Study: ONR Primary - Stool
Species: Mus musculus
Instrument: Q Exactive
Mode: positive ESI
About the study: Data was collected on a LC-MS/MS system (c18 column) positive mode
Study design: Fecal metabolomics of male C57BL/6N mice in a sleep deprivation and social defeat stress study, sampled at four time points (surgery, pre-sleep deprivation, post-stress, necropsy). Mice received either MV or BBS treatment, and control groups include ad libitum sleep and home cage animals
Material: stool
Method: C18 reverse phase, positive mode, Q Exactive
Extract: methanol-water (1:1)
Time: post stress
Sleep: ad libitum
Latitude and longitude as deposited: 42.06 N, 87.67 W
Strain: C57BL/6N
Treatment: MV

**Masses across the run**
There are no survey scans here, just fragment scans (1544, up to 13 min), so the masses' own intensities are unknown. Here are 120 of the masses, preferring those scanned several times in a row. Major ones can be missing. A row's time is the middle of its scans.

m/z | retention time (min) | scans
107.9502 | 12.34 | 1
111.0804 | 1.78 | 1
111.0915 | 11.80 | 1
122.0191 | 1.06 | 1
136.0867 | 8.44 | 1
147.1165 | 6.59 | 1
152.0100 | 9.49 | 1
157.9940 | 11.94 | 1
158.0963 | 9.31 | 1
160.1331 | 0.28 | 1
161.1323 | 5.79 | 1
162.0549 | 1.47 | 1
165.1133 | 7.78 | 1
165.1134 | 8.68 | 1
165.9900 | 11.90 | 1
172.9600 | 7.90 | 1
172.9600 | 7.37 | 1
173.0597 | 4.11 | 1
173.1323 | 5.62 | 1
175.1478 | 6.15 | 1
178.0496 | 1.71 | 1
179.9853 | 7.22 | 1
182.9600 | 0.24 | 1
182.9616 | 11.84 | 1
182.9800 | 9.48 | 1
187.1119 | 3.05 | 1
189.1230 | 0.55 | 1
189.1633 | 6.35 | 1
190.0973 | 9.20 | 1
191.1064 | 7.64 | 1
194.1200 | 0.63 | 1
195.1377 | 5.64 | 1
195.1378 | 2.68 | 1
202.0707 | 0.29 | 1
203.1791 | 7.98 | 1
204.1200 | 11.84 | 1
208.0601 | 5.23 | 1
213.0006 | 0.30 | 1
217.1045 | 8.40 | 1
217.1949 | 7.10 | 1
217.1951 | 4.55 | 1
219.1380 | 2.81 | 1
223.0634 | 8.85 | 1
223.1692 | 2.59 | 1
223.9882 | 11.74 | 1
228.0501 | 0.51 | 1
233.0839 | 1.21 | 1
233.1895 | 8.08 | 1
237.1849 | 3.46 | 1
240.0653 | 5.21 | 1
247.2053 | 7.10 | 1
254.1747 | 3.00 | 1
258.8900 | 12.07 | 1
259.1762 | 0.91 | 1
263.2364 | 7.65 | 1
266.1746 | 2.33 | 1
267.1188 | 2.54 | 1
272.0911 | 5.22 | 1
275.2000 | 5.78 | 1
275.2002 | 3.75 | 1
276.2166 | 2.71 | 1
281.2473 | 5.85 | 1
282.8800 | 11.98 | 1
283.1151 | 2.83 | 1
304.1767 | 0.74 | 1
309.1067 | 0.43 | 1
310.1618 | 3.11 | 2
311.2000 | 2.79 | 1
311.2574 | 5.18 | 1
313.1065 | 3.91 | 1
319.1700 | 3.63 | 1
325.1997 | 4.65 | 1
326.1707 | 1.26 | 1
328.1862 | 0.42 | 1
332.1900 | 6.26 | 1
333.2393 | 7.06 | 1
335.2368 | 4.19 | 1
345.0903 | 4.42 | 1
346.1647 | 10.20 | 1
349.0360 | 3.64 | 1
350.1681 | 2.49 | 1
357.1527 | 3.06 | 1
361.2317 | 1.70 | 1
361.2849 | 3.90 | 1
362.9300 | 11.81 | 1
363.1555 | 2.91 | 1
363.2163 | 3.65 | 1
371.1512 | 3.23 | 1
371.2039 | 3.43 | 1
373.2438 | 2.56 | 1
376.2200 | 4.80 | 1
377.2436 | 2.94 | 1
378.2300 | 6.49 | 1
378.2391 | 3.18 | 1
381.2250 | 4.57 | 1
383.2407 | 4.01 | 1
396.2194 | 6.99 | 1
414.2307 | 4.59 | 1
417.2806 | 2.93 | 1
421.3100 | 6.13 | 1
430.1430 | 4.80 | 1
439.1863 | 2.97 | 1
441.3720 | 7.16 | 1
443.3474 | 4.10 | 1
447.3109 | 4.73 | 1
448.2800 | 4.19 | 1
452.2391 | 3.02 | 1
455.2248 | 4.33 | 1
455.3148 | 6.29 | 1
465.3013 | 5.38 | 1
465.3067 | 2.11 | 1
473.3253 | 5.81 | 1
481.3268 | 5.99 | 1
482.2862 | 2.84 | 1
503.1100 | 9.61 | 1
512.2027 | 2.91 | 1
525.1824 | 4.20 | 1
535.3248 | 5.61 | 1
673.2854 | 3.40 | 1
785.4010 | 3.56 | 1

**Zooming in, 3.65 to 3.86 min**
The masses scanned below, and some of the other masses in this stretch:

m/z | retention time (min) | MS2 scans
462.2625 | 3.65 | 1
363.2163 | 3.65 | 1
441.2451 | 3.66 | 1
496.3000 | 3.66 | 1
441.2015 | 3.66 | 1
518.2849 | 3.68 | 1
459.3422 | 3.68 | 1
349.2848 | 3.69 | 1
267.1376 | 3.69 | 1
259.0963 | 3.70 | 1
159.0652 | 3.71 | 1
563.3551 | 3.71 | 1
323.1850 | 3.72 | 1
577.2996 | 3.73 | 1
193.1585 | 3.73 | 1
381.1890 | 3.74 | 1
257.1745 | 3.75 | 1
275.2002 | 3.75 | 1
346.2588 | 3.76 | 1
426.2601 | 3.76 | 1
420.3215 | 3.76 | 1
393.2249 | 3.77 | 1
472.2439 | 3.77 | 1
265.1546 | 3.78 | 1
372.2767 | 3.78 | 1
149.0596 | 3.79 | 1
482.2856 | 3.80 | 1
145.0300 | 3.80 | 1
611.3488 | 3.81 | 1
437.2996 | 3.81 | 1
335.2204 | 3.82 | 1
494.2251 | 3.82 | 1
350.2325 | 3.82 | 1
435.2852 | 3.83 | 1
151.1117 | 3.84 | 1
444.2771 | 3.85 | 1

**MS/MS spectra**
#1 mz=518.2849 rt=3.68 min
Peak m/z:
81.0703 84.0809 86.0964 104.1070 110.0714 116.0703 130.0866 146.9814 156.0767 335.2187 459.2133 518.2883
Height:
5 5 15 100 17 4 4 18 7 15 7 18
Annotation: C23H46NNaO8P+; most likely C23H46NO8P as [M+Na]+. No structure assigned. Confidence 0.80.
Peak formulas, by exact mass: m/z 81.0703 C6H9+; m/z 84.0809 C5H10N+; m/z 86.0964 C5H12N+; m/z 104.1070 C5H14NO+; m/z 116.0703 C5H10NO2+; m/z 130.0866 C6H12NO2+; m/z 146.9814 C2H5NaO4P+; m/z 335.2187 C18H32NaO4+ loss of C5H14NO4P; m/z 459.2133 C20H37NaO8P+ loss of C3H9N; m/z 518.2883 C23H46NNaO8P+ precursor

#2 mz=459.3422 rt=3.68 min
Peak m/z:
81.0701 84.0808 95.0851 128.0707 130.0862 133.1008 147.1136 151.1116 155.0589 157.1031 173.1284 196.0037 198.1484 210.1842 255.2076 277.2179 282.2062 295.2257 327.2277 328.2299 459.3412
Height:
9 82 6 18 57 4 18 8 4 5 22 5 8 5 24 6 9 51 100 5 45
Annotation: C24H47N2O6+; most likely C24H46N2O6 as [M+H]+. No structure assigned. Confidence 0.74.
Peak formulas, by exact mass: m/z 81.0701 C6H9+; m/z 84.0808 C5H10N+; m/z 95.0851 C7H11+; m/z 128.0707 C6H10NO2+; m/z 130.0862 C6H12NO2+; m/z 133.1008 C10H13+; m/z 147.1136 C6H15N2O2+; m/z 151.1116 C10H15O+; m/z 173.1284 C8H17N2O2+; m/z 198.1484 C11H20NO2+; m/z 210.1842 C13H24NO+; m/z 255.2076 C14H27N2O2+; m/z 282.2062 C16H28NO3+ loss of C8H19NO3; m/z 295.2257 C18H31O3+ loss of C6H16N2O3; m/z 327.2277 C17H31N2O4+ loss of C7H16O2; m/z 459.3412 C24H47N2O6+ precursor

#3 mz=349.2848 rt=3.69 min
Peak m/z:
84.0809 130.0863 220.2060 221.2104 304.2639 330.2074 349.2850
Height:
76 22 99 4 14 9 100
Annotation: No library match. Tentative formulas, best first: C21H37N2O2+, score 0.89. Top candidate: [M+H]+ of C21H36N2O2. Assuming C21H37N2O2+: fragments: 304.2639 C20H34NO+, 220.2060 C15H26N+, 130.0863 C6H12NO2+, 84.0809 C5H10N+. Neutral losses: CH3NO to 304.2639.

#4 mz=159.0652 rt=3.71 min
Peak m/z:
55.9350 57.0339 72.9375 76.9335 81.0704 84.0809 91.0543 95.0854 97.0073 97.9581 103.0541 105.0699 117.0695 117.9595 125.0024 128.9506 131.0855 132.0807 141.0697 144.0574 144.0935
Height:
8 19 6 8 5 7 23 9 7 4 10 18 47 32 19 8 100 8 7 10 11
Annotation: Ion formula probably C7H11O4+. This scan alone may not settle the call.

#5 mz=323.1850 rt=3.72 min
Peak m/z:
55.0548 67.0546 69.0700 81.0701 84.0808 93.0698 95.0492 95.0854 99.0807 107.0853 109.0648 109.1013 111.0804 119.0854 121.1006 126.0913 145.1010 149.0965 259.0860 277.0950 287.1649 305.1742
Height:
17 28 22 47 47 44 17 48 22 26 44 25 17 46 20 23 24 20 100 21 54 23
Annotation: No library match. No confident formula. Neutral losses: H2O to 305.1742, 2 H2O to 287.1649. Fragments with one fitting formula: 149.0965 C10H13O+, 145.1010 C11H13+, 126.0913 C7H12NO+, 121.1006 C9H13+, 119.0854 C9H11+, 111.0804 C7H11O+, 109.1013 C8H13+, 109.0648 C7H9O+, 107.0853 C8H11+, 99.0807 C6H11O+, 95.0854 C7H11+, 95.0492 C6H7O+, 93.0698 C7H9+, 84.0808 C5H10N+, 81.0701 C6H9+, 69.0700 C5H9+, 67.0546 C5H7+, 55.0548 C4H7+. Commonly read as 84.0808 (lysine or pipecolate immonium), though other structures fit.

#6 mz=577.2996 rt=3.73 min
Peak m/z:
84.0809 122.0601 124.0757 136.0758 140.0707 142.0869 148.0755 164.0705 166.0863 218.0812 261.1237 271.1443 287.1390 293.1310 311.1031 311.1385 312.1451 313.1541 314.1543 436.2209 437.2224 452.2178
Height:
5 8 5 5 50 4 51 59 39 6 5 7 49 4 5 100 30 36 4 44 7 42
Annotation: Ion formula probably C32H41N4O6+. Confidence 0.58.
Peak formulas, by exact mass: m/z 84.0809 C5H10N+; m/z 122.0601 C7H8NO+; m/z 124.0757 C7H10NO+; m/z 136.0758 C8H10NO+; m/z 140.0707 C7H10NO2+; m/z 142.0869 C7H12NO2+; m/z 148.0755 C9H10NO+; m/z 164.0705 C9H10NO2+; m/z 166.0863 C9H12NO2+; m/z 218.0812 C12H12NO3+; m/z 261.1237 C14H17N2O3+; m/z 271.1443 C16H19N2O2+; m/z 287.1390 C16H19N2O3+; m/z 311.1031 C17H15N2O4+; m/z 311.1385 C18H19N2O3+; m/z 312.1451 C15H22NO6+; m/z 313.1541 C18H21N2O3+; m/z 314.1543 C22H20NO+; m/z 452.2178 C25H30N3O5+ loss of C7H11NO

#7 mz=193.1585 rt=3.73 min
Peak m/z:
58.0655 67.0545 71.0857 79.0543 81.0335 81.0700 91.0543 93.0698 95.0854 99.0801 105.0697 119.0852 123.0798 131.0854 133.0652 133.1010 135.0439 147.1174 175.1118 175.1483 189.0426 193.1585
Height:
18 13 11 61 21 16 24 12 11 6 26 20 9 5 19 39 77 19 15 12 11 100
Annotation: The ion is C13H21O+. Confidence 0.99.
Peak formulas, by exact mass: m/z 67.0545 C5H7+ loss of C8H14O; m/z 71.0857 C5H11+ loss of C8H10O; m/z 79.0543 C6H7+ loss of C7H14O; m/z 81.0335 C5H5O+ loss of C8H16; m/z 81.0700 C6H9+ loss of C7H12O; m/z 91.0543 C7H7+ loss of C6H14O; m/z 93.0698 C7H9+ loss of C6H12O; m/z 95.0854 C7H11+ loss of C6H10O; m/z 99.0801 C6H11O+ loss of C7H10; m/z 105.0697 C8H9+ loss of C5H12O; m/z 119.0852 C9H11+ loss of C4H10O; m/z 123.0798 C8H11O+ loss of C5H10; m/z 131.0854 C10H11+; m/z 133.1010 C10H13+ loss of C3H8O; m/z 147.1174 C11H15+ loss of C2H6O; m/z 175.1483 C13H19+ loss of H2O; m/z 193.1585 C13H21O+ precursor

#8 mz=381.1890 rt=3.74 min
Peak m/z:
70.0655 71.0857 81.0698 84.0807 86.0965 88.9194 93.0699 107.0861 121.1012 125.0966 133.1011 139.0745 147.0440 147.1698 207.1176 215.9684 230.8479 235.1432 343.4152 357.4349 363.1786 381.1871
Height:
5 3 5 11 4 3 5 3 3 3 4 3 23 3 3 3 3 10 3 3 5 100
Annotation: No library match. No confident formula. Neutral losses: H2O to 363.1786. Fragments with one fitting formula: 133.1011 C10H13+, 125.0966 C8H13O+, 121.1012 C9H13+, 107.0861 C8H11+, 93.0699 C7H9+, 86.0965 C5H12N+, 84.0807 C5H10N+, 81.0698 C6H9+, 71.0857 C5H11+, 70.0655 C4H8N+. Commonly read as 86.0965 (leucine or isoleucine immonium), 84.0807 (lysine or pipecolate immonium), 70.0655 (proline immonium), though other structures fit.

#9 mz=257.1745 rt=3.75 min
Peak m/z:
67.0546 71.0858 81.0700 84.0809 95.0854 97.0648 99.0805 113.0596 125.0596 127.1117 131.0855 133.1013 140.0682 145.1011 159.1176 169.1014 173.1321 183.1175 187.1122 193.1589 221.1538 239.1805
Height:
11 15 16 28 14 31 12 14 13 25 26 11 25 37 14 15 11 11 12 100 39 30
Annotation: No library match. No confident formula. Neutral losses: 2 H2O to 221.1538, CH2O2 + H2O to 193.1589. Fragments with one fitting formula: 127.1117 C8H15O+, 125.0596 C7H9O2+, 113.0596 C6H9O2+, 99.0805 C6H11O+, 97.0648 C6H9O+, 95.0854 C7H11+, 84.0809 C5H10N+, 81.0700 C6H9+, 71.0858 C5H11+, 67.0546 C5H7+. Commonly read as 84.0809 (lysine or pipecolate immonium), though other structures fit.

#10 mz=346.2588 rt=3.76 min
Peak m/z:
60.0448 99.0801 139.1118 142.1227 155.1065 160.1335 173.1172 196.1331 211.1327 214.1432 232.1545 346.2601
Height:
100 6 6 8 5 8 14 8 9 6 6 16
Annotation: Ion formula probably C18H36NO5+. This scan alone may not settle the call. Confidence 0.64.
Peak formulas, by exact mass: m/z 60.0448 C2H6NO+; m/z 99.0801 C6H11O+; m/z 139.1118 C9H15O+; m/z 142.1227 C8H16NO+; m/z 155.1065 C9H15O2+ loss of C9H21NO3; m/z 160.1335 C8H18NO2+ loss of C10H18O3; m/z 173.1172 C9H17O3+ loss of C9H19NO2; m/z 214.1432 C11H20NO3+ loss of C7H16O2; m/z 232.1545 C11H22NO4+ loss of C7H14O; m/z 346.2601 C18H36NO5+ precursor

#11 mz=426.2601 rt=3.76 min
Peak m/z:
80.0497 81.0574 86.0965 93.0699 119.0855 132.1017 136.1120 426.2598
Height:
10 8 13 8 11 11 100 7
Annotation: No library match. Tentative formulas, best first: C21H36N3O6+, score 0.11. Fragments with one fitting formula: 136.1120 C9H14N+, 132.1017 C6H14NO2+, 119.0855 C9H11+, 93.0699 C7H9+, 86.0965 C5H12N+, 80.0497 C5H6N+.

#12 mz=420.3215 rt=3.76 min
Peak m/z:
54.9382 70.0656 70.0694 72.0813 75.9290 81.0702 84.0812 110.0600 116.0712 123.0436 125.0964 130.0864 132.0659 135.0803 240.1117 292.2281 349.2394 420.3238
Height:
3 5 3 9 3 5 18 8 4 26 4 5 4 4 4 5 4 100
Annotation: Ion formula probably C24H42N3O3+. This scan alone may not settle the call. Confidence 0.73.
Peak formulas, by exact mass: m/z 70.0656 C4H8N+; m/z 72.0813 C4H10N+; m/z 81.0702 C6H9+; m/z 84.0812 C5H10N+; m/z 110.0600 C6H8NO+; m/z 116.0712 C5H10NO2+; m/z 123.0436 C7H7O2+; m/z 125.0964 C8H13O+; m/z 130.0864 C6H12NO2+; m/z 132.0659 C5H10NO3+; m/z 135.0803 C9H11O+; m/z 292.2281 C18H30NO2+ loss of C6H12N2O; m/z 420.3238 C24H42N3O3+ precursor

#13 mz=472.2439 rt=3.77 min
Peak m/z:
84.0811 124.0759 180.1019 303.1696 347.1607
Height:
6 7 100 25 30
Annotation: Ion formula probably C25H34N3O6+. Another ion of the same compound would help confirm this. Confidence 0.77.
Peak formulas, by exact mass: m/z 84.0811 C5H10N+; m/z 124.0759 C7H10NO+; m/z 180.1019 C10H14NO2+; m/z 303.1696 C17H23N2O3+ loss of C8H11NO3; m/z 347.1607 C18H23N2O5+ loss of C7H11NO

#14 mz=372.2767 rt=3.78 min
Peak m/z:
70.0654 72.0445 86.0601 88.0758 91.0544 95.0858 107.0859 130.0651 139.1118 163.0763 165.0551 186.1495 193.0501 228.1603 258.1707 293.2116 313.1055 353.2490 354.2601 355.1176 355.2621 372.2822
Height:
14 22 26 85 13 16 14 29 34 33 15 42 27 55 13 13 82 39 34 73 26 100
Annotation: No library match. No confident formula. Fragments with one fitting formula: 139.1118 C9H15O+, 130.0651 C9H8N+, 107.0859 C8H11+, 95.0858 C7H11+, 91.0544 C7H7+, 88.0758 C4H10NO+, 86.0601 C4H8NO+, 72.0445 C3H6NO+, 70.0654 C4H8N+. Commonly read as 130.0651 (indole methylene), 91.0544 (benzyl or tropylium), 70.0654 (proline immonium), though other structures fit.

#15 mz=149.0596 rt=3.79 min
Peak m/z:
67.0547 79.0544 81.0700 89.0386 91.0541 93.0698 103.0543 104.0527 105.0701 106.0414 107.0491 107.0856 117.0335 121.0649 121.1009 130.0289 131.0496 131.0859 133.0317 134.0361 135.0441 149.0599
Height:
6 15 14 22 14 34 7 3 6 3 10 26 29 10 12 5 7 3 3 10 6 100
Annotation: Ion formula probably C9H9O2+. Confidence 0.88.
Peak formulas, by exact mass: m/z 67.0547 C5H7+ loss of C4H2O2; m/z 79.0544 C6H7+ loss of C3H2O2; m/z 89.0386 C7H5+ loss of C2H4O2; m/z 91.0541 C7H7+ loss of C2H2O2; m/z 93.0698 C7H9+ loss of C2O2; m/z 103.0543 C8H7+ loss of CH2O2; m/z 105.0701 C8H9+ loss of CO2; m/z 107.0491 C7H7O+ loss of C2H2O; m/z 117.0335 C8H5O+ loss of CH4O; m/z 121.0649 C8H9O+ loss of CO; m/z 131.0496 C9H7O+ loss of H2O; m/z 134.0361 C8H6O2+•; m/z 135.0441 C8H7O2+ loss of CH2; m/z 149.0599 C9H9O2+ precursor

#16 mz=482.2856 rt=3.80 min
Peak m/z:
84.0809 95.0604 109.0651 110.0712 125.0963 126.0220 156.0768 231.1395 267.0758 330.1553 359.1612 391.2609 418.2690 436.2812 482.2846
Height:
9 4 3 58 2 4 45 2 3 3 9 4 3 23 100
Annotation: C24H40N3O7+; most likely C24H39N3O7 as [M+H]+. No structure assigned. This scan alone may not settle the call. Confidence 0.73.
Peak formulas, by exact mass: m/z 84.0809 C5H10N+; m/z 95.0604 C5H7N2+; m/z 109.0651 C7H9O+; m/z 110.0712 C5H8N3+; m/z 125.0963 C8H13O+; m/z 156.0768 C6H10N3O2+; m/z 330.1553 C15H24NO7+ loss of C9H16N2; m/z 418.2690 C23H36N3O4+ loss of CH2O2 + H2O; m/z 436.2812 C23H38N3O5+ loss of CH2O2; m/z 482.2846 C24H40N3O7+ precursor

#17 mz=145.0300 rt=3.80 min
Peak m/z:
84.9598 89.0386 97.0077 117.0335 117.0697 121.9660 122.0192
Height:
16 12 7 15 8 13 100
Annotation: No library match. No confident formula. Fragments with one fitting formula: 89.0386 C7H5+.

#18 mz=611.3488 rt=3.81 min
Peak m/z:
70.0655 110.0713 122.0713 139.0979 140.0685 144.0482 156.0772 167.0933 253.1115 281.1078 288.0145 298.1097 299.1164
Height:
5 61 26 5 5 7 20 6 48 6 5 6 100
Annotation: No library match. No confident formula. Fragments with one fitting formula: 122.0713 C6H8N3+, 110.0713 C5H8N3+, 70.0655 C4H8N+. Commonly read as 110.0713 (histidine immonium), though other structures fit.

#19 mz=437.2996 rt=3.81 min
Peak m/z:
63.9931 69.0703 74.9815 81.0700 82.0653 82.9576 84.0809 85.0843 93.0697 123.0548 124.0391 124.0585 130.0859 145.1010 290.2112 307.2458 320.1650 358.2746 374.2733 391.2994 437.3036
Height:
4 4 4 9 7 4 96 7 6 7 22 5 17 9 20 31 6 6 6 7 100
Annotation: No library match. No confident formula. Fragments with one fitting formula: 145.1010 C11H13+, 124.0391 C6H6NO2+, 93.0697 C7H9+, 84.0809 C5H10N+, 82.0653 C5H8N+, 81.0700 C6H9+. Commonly read as 84.0809 (lysine or pipecolate immonium), though other structures fit.

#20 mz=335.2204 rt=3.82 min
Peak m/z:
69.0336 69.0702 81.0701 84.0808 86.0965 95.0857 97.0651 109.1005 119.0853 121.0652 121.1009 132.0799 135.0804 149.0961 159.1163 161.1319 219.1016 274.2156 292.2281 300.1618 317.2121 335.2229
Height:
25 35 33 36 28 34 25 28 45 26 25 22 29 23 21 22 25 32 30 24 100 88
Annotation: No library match. No confident formula. Fragments with one fitting formula: 161.1319 C12H17+, 159.1163 C12H15+, 149.0961 C10H13O+, 135.0804 C9H11O+, 121.1009 C9H13+, 121.0652 C8H9O+, 119.0853 C9H11+, 109.1005 C8H13+, 97.0651 C6H9O+, 95.0857 C7H11+, 86.0965 C5H12N+, 84.0808 C5H10N+, 81.0701 C6H9+, 69.0702 C5H9+, 69.0336 C4H5O+. Commonly read as 86.0965 (leucine or isoleucine immonium), 84.0808 (lysine or pipecolate immonium), though other structures fit.

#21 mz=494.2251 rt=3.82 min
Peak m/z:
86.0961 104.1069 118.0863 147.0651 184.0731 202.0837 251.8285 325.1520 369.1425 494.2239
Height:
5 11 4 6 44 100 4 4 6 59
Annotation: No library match. No confident formula. Fragments with one fitting formula: 104.1069 C5H14NO+, 86.0961 C5H12N+.

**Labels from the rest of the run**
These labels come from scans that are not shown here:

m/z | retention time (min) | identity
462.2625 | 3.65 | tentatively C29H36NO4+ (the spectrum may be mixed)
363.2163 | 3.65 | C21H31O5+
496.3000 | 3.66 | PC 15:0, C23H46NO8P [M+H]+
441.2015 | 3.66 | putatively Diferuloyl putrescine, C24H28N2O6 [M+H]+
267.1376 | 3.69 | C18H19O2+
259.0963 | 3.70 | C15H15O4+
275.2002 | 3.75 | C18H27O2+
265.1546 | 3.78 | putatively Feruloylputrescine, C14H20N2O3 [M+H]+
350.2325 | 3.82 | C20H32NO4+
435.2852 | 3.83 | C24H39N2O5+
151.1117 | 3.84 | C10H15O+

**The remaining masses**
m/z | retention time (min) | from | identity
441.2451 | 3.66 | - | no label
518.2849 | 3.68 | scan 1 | probably C23H46NO8P [M+Na]+
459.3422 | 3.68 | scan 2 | probably C24H46N2O6 [M+H]+
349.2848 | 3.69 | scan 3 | no label
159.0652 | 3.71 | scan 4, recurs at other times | tentatively C7H11O4+ (perhaps background, or a peak's tail)
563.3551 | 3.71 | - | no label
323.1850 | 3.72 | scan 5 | no label
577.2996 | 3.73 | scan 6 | tentatively C32H41N4O6+
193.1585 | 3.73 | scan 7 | C13H21O+
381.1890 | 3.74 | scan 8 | no label
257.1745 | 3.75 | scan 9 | no label
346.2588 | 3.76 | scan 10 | tentatively C18H36NO5+
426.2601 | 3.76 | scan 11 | no label
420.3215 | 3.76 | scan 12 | tentatively C24H42N3O3+
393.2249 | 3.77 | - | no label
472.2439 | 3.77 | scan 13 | tentatively C25H34N3O6+
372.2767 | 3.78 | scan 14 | no label
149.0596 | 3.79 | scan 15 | tentatively C9H9O2+
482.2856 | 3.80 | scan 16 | probably C24H39N3O7 [M+H]+
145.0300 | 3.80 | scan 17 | no label
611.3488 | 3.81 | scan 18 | no label
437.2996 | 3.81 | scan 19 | no label
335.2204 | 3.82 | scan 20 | no label
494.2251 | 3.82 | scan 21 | no label
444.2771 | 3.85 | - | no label